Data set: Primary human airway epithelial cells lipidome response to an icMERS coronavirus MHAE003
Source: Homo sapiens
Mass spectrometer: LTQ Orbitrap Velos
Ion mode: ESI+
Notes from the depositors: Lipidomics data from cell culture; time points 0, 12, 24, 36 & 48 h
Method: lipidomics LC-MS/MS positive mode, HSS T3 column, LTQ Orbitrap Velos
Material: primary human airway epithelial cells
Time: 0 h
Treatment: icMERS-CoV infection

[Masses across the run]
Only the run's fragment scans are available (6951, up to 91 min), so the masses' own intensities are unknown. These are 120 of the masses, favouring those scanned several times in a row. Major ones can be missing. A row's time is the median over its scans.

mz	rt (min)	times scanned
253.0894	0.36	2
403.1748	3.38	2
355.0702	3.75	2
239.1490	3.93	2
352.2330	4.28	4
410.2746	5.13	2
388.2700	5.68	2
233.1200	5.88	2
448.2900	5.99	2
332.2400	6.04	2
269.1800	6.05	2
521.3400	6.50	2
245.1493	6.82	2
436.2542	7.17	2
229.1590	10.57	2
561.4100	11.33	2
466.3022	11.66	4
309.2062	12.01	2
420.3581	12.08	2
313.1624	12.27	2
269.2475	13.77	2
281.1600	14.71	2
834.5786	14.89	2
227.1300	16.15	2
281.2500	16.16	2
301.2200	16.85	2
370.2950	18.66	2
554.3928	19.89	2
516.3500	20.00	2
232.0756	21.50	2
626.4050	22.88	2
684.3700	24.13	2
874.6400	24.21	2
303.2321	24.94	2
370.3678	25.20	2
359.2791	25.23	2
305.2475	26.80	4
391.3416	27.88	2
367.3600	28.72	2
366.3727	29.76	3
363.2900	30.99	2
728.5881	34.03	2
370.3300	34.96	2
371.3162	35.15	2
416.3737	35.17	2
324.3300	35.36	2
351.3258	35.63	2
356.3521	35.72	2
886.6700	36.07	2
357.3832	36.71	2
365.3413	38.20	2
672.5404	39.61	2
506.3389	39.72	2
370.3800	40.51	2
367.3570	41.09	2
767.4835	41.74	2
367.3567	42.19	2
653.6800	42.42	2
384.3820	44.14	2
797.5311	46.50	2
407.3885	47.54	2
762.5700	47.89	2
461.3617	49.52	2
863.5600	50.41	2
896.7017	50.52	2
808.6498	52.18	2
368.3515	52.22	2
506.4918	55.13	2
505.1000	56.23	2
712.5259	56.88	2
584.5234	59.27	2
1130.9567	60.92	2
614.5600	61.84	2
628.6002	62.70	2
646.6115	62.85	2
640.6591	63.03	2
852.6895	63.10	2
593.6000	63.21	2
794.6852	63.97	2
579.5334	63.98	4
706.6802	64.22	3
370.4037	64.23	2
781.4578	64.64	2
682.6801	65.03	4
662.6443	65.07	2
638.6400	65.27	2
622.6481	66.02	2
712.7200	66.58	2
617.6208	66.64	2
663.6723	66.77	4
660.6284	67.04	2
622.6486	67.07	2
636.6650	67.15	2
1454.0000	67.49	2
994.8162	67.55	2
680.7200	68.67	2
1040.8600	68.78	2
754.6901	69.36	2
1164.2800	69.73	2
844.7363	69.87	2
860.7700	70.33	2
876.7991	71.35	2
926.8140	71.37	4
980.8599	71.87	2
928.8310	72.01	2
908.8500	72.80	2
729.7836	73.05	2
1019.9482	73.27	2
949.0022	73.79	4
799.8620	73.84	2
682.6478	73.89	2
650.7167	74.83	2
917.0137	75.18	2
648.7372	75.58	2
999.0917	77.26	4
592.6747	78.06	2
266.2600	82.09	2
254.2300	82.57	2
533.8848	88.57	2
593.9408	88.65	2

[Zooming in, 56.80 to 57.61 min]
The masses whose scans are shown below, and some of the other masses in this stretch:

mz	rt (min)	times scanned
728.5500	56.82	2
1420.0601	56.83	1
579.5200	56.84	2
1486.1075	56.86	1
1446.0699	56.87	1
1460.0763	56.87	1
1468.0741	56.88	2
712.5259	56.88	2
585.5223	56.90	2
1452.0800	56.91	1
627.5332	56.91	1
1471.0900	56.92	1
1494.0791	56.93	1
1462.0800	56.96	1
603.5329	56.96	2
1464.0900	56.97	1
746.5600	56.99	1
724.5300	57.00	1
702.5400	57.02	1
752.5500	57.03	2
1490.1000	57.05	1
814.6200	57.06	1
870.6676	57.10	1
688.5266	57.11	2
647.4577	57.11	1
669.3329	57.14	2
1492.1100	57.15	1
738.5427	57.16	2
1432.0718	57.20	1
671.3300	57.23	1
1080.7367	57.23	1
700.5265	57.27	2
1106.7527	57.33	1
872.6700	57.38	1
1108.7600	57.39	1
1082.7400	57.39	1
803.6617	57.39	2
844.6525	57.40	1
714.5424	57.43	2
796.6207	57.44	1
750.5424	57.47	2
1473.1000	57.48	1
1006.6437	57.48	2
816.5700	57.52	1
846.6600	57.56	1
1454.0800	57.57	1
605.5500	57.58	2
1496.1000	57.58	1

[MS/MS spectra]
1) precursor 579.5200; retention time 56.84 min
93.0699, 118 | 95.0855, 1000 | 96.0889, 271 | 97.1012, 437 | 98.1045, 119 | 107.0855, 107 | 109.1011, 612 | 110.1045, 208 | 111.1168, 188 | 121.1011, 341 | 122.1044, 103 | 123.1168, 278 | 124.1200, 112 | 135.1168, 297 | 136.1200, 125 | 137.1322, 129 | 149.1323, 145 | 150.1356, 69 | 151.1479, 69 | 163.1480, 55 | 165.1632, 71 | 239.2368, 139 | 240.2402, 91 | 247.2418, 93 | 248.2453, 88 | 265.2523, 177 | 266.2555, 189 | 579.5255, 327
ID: Small ions: 165.1632 C12H21+, 163.1480 C12H19+, 151.1479 C11H19+, 149.1323 C11H17+, 137.1322 C10H17+, 135.1168 C10H15+, 123.1168 C9H15+, 121.1011 C9H13+, 111.1168 C8H15+, 109.1011 C8H13+, 107.0855 C8H11+, 97.1012 C7H13+, 95.0855 C7H11+, 93.0699 C7H9+. No formula scored well. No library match.

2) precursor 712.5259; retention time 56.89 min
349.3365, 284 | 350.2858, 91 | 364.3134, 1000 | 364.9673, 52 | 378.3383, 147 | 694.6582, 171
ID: Composition C40H75NO7P+; not identified further. A better scan would help confirm this. Estimated probability 0.97.
Fragment ions: m/z 350.2858 C25H36N+; m/z 378.3383 C24H44NO2+

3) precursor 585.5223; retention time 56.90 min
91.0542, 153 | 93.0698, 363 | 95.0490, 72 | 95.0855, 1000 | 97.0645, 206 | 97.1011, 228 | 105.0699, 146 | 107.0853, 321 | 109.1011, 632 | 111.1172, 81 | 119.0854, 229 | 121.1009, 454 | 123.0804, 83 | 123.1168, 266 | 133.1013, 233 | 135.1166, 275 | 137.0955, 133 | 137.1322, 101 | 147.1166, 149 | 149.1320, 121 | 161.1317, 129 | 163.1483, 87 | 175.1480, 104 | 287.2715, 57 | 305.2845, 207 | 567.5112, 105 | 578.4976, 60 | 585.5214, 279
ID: Best ion formula, uncertain: C39H69O3+. Another ion of the same compound would help confirm this. Estimated probability 0.75.
Fragment ions: m/z 91.0542 C7H7+; m/z 93.0698 C7H9+; m/z 95.0490 C6H7O+; m/z 95.0855 C7H11+; m/z 97.0645 C6H9O+; m/z 97.1011 C7H13+; m/z 105.0699 C8H9+; m/z 107.0853 C8H11+; m/z 109.1011 C8H13+; m/z 111.1172 C8H15+; m/z 119.0854 C9H11+; m/z 121.1009 C9H13+; m/z 123.0804 C8H11O+; m/z 123.1168 C9H15+; m/z 133.1013 C10H13+; m/z 135.1166 C10H15+; m/z 137.0955 C9H13O+; m/z 137.1322 C10H17+; m/z 147.1166 C11H15+; m/z 149.1320 C11H17+; m/z 161.1317 C12H17+; m/z 163.1483 C12H19+; m/z 175.1480 C13H19+; m/z 287.2715 C21H35+; m/z 305.2845 C21H37O+; m/z 567.5112 C39H67O2+ (loss of H2O); m/z 585.5214 precursor

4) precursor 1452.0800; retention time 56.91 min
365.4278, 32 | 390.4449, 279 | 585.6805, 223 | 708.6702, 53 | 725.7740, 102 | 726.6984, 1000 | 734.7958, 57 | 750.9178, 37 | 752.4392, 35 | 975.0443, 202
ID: Best ion formula, uncertain: C82H153N2O14P2+. Another ion of the same compound would help confirm this. Some main peaks are unassigned, so the spectrum may be mixed.

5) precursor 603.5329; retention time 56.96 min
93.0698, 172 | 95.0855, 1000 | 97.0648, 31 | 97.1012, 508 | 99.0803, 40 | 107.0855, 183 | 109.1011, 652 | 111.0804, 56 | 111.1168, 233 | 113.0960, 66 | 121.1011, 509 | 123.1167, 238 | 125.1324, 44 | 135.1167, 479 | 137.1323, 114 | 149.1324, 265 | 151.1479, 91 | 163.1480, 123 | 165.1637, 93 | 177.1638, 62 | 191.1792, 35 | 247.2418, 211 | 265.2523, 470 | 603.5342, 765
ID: Ion C39H71O4+, likely [M+H-H2O]+ of C39H72O5; structure open. Estimated probability 0.87.
Fragment ions: m/z 93.0698 C7H9+; m/z 95.0855 C7H11+; m/z 97.1012 C7H13+; m/z 99.0803 C6H11O+; m/z 107.0855 C8H11+; m/z 109.1011 C8H13+; m/z 111.0804 C7H11O+; m/z 111.1168 C8H15+; m/z 113.0960 C7H13O+; m/z 121.1011 C9H13+; m/z 123.1167 C9H15+; m/z 125.1324 C9H17+; m/z 135.1167 C10H15+; m/z 137.1323 C10H17+; m/z 149.1324 C11H17+; m/z 151.1479 C11H19+; m/z 163.1480 C12H19+; m/z 165.1637 C12H21+; m/z 177.1638 C13H21+; m/z 247.2418 C18H31+; m/z 265.2523 C18H33O+; m/z 603.5342 precursor

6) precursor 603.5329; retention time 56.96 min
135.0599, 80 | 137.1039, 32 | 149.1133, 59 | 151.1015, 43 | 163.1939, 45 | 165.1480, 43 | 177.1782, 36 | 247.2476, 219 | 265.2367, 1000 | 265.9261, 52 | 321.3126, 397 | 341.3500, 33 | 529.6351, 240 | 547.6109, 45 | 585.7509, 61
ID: Composition C39H71O4+; not identified further. A better scan would help confirm this. Some main peaks are unassigned, so the spectrum may be mixed.

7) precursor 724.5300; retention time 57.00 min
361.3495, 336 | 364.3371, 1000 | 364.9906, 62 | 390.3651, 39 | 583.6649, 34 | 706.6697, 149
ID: Best ion formula, uncertain: C41H75NO7P+. A better scan would help confirm this.

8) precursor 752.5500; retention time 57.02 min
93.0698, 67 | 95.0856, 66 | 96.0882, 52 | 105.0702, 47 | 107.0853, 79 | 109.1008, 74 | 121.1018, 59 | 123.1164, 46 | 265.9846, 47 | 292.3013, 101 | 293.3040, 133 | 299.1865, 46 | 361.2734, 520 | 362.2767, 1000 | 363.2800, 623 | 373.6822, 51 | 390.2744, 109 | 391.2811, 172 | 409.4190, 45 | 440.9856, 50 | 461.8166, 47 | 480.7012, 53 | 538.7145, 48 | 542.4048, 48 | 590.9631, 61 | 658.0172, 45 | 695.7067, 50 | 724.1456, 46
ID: Small ions: 121.1018 C9H13+, 109.1008 C8H13+, 107.0853 C8H11+, 95.0856 C7H11+, 93.0698 C7H9+. No formula scored well. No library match.

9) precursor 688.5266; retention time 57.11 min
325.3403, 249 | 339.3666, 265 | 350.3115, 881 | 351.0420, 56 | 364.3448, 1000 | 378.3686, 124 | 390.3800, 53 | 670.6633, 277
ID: Composition C38H75NO7P+; not identified further. A better scan would help confirm this. Some main peaks are unassigned, so the spectrum may be mixed.

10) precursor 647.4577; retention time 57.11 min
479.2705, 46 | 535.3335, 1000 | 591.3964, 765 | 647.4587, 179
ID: [M+H]+ of C42H63O3P, probably Irgafos 168, CC(C)(C)c1ccc(OP(Oc2ccc(C(C)(C)C)cc2C(C)(C)C)Oc2ccc(C(C)(C)C)cc2C(C)(C)C)c(C(C)(C)C)c1. Estimated probability 0.83.
Structure candidates for C42H63O3P [M+H]+, most likely first: Irgafos 168, CC(C)(C)c1ccc(OP(Oc2ccc(C(C)(C)C)cc2C(C)(C)C)Oc2ccc(C(C)(C)C)cc2C(C)(C)C)c(C(C)(C)C)c1 83%; none of these 17%
Fragment ions: m/z 479.2705 C30H40O3P+; m/z 535.3335 C34H48O3P+; m/z 591.3964 C38H56O3P+ (loss of C4H8); m/z 647.4587 precursor

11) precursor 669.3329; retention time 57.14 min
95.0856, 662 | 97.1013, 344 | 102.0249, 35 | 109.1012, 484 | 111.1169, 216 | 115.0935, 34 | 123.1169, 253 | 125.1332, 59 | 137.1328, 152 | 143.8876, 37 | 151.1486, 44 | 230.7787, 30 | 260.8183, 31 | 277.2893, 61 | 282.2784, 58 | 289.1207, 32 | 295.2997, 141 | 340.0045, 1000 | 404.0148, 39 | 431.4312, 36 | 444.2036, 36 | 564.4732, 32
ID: Small ions: 137.1328 C10H17+, 125.1332 C9H17+, 123.1169 C9H15+, 111.1169 C8H15+, 109.1012 C8H13+, 97.1013 C7H13+, 95.0856 C7H11+. No formula scored well. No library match.

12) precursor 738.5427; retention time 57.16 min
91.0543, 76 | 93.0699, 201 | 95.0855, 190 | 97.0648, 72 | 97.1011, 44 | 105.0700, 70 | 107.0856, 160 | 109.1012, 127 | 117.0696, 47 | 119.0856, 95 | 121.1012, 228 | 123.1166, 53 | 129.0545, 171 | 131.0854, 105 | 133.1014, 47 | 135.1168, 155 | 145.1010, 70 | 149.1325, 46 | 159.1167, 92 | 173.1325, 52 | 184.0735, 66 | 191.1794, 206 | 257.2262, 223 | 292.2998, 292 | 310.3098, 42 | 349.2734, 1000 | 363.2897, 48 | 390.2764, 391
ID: Ion C42H77NO7P+, likely [M+H]+ of C42H76NO7P; structure open. Estimated probability 0.98.
Fragment ions: m/z 91.0543 C7H7+; m/z 93.0699 C7H9+; m/z 95.0855 C7H11+; m/z 97.0648 C6H9O+; m/z 97.1011 C7H13+; m/z 105.0700 C8H9+; m/z 107.0856 C8H11+; m/z 109.1012 C8H13+; m/z 117.0696 C9H9+; m/z 119.0856 C9H11+; m/z 121.1012 C9H13+; m/z 123.1166 C9H15+; m/z 129.0545 C6H9O3+; m/z 131.0854 C10H11+; m/z 133.1014 C10H13+; m/z 135.1168 C10H15+; m/z 145.1010 C11H13+; m/z 149.1325 C11H17+; m/z 159.1167 C12H15+; m/z 173.1325 C13H17+; m/z 184.0735 C5H15NO4P+; m/z 191.1794 C14H23+; m/z 257.2262 C19H29+; m/z 292.2998 C20H38N+; m/z 310.3098 C20H40NO+; m/z 349.2734 C22H37O3+; m/z 363.2897 C23H39O3+

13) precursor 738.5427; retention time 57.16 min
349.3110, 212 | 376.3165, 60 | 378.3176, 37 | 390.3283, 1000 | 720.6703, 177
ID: Best ion formula, uncertain: C42H77NO7P+.
Fragment ions: m/z 349.3110 C23H41O2+

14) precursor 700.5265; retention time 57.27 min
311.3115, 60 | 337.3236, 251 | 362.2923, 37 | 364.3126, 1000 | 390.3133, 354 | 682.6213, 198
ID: Composition C39H75NO7P+; not identified further. A better scan would help confirm this. Estimated probability 0.97.
Fragment ions: m/z 390.3133 C21H45NO3P+

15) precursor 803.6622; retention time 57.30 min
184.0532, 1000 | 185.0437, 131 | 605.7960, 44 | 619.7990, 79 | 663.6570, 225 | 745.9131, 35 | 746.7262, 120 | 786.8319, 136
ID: Likely the lipid SM 40:1;O3 (C45H91N2O7P, [M+H]+). A better scan would help confirm this. Estimated probability 0.76.

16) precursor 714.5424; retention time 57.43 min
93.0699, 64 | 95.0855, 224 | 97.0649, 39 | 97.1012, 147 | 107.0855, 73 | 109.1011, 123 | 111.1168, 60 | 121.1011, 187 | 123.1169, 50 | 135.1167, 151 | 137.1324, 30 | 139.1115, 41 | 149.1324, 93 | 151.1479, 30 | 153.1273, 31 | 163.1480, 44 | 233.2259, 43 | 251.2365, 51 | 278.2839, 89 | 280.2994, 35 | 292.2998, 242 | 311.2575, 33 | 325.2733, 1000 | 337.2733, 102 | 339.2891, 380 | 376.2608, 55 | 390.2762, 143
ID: Ion C40H77NO7P+, likely [M+H]+ of C40H76NO7P; structure open. Estimated probability 0.99. Class: Glycerophospholipids.
Fragment ions: m/z 93.0699 C7H9+; m/z 95.0855 C7H11+; m/z 97.1012 C7H13+; m/z 107.0855 C8H11+; m/z 109.1011 C8H13+; m/z 111.1168 C8H15+; m/z 121.1011 C9H13+; m/z 123.1169 C9H15+; m/z 135.1167 C10H15+; m/z 139.1115 C9H15O+; m/z 149.1324 C11H17+; m/z 163.1480 C12H19+; m/z 233.2259 C17H29+; m/z 251.2365 C17H31O+; m/z 278.2839 C19H36N+; m/z 292.2998 C20H38N+; m/z 325.2733 C20H37O3+; m/z 337.2733 C21H37O3+; m/z 339.2891 C21H39O3+; m/z 390.2762 C20H41NO4P+

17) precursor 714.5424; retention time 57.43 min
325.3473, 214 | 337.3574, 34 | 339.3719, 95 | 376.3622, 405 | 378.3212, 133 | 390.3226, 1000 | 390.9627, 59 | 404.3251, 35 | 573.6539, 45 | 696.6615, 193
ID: Composition C40H77NO7P+; not identified further. A better scan would help confirm this.

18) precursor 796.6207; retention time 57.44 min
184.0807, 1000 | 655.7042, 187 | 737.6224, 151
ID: Best ion formula, uncertain: C46H87NO7P+.

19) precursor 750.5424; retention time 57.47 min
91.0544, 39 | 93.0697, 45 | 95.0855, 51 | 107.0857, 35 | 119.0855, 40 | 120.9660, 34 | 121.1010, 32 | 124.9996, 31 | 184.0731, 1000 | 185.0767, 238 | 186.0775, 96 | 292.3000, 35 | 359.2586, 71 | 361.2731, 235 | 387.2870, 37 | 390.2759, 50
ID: Best ion formula, uncertain: C43H77NO7P+. Estimated probability 0.82.
Fragment ions: m/z 93.0697 C7H9+; m/z 95.0855 C7H11+; m/z 119.0855 C9H11+; m/z 184.0731 C5H15NO4P+; m/z 359.2586 C23H35O3+; m/z 361.2731 C23H37O3+; m/z 390.2759 C20H41NO4P+

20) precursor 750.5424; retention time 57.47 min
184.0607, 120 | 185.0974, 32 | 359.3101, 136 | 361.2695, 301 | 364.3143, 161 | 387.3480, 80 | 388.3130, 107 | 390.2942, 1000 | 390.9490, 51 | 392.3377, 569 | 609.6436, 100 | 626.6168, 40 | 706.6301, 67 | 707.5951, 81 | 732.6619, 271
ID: Best ion formula, uncertain: C43H77NO7P+. Estimated probability 0.80.
Fragment ions: m/z 184.0607 C8H10NO4+; m/z 387.3480 C23H47O4+

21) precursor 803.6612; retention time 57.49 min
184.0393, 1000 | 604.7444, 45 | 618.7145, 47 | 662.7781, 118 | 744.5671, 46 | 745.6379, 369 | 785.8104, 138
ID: Ion C45H92N2O7P+, likely [M+H]+ of C45H91N2O7P; structure open. A better scan would help confirm this. Estimated probability 0.75.
Fragment ions: m/z 184.0393 C11H6NO2+

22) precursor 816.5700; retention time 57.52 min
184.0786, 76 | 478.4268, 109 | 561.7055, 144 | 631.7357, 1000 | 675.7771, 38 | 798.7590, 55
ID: Best ion formula, uncertain: C44H83NO10P+. A better scan would help confirm this. Some main peaks are unassigned, so the spectrum may be mixed.

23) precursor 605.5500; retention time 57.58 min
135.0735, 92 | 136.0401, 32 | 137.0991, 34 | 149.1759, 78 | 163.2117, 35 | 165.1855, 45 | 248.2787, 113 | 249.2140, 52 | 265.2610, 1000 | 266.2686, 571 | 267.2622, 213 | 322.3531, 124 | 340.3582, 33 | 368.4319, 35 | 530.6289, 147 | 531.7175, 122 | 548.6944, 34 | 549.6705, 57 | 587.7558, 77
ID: Composition C39H73O4+; not identified further. A better scan would help confirm this.

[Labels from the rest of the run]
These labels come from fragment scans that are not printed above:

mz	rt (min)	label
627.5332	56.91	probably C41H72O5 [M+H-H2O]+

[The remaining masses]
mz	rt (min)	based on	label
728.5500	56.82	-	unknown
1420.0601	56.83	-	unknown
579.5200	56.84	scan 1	unknown
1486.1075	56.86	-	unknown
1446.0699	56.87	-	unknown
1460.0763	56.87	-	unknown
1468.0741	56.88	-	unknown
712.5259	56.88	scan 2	probably C40H75NO7P+
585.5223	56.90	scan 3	tentatively C39H69O3+
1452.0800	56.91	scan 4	tentatively C82H153N2O14P2+ (the spectrum may be mixed)
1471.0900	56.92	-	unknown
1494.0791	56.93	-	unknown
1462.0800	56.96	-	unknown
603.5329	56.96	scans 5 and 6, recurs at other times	probably C39H72O5 [M+H-H2O]+ (perhaps background, or a peak's tail)
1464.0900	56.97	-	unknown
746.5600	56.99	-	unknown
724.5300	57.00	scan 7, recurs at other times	tentatively C41H75NO7P+ (perhaps background, or a peak's tail)
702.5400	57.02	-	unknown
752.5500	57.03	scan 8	unknown
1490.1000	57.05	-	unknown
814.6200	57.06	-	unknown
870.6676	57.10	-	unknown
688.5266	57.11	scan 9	probably C38H75NO7P+ (the spectrum may be mixed)
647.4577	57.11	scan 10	likely Irgafos 168, C42H63O3P [M+H]+, usually a lab contaminant
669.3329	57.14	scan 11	unknown
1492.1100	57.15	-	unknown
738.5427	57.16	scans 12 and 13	probably C42H76NO7P [M+H]+
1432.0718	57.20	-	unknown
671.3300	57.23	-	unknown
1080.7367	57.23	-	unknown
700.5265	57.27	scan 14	probably C39H75NO7P+
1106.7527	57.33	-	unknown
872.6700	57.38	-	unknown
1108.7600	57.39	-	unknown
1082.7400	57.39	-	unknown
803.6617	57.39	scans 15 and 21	likely SM 40:1;O3, C45H91N2O7P [M+H]+
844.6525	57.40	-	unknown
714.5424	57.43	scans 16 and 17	probably C40H76NO7P [M+H]+
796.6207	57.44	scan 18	tentatively C46H87NO7P+
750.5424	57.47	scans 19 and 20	tentatively C43H77NO7P+
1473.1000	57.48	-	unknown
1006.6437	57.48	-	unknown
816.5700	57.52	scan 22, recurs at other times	tentatively C44H83NO10P+ (the spectrum may be mixed) (perhaps background, or a peak's tail)
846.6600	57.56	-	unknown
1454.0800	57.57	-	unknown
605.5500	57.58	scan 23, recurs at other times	probably C39H73O4+ (perhaps background, or a peak's tail)
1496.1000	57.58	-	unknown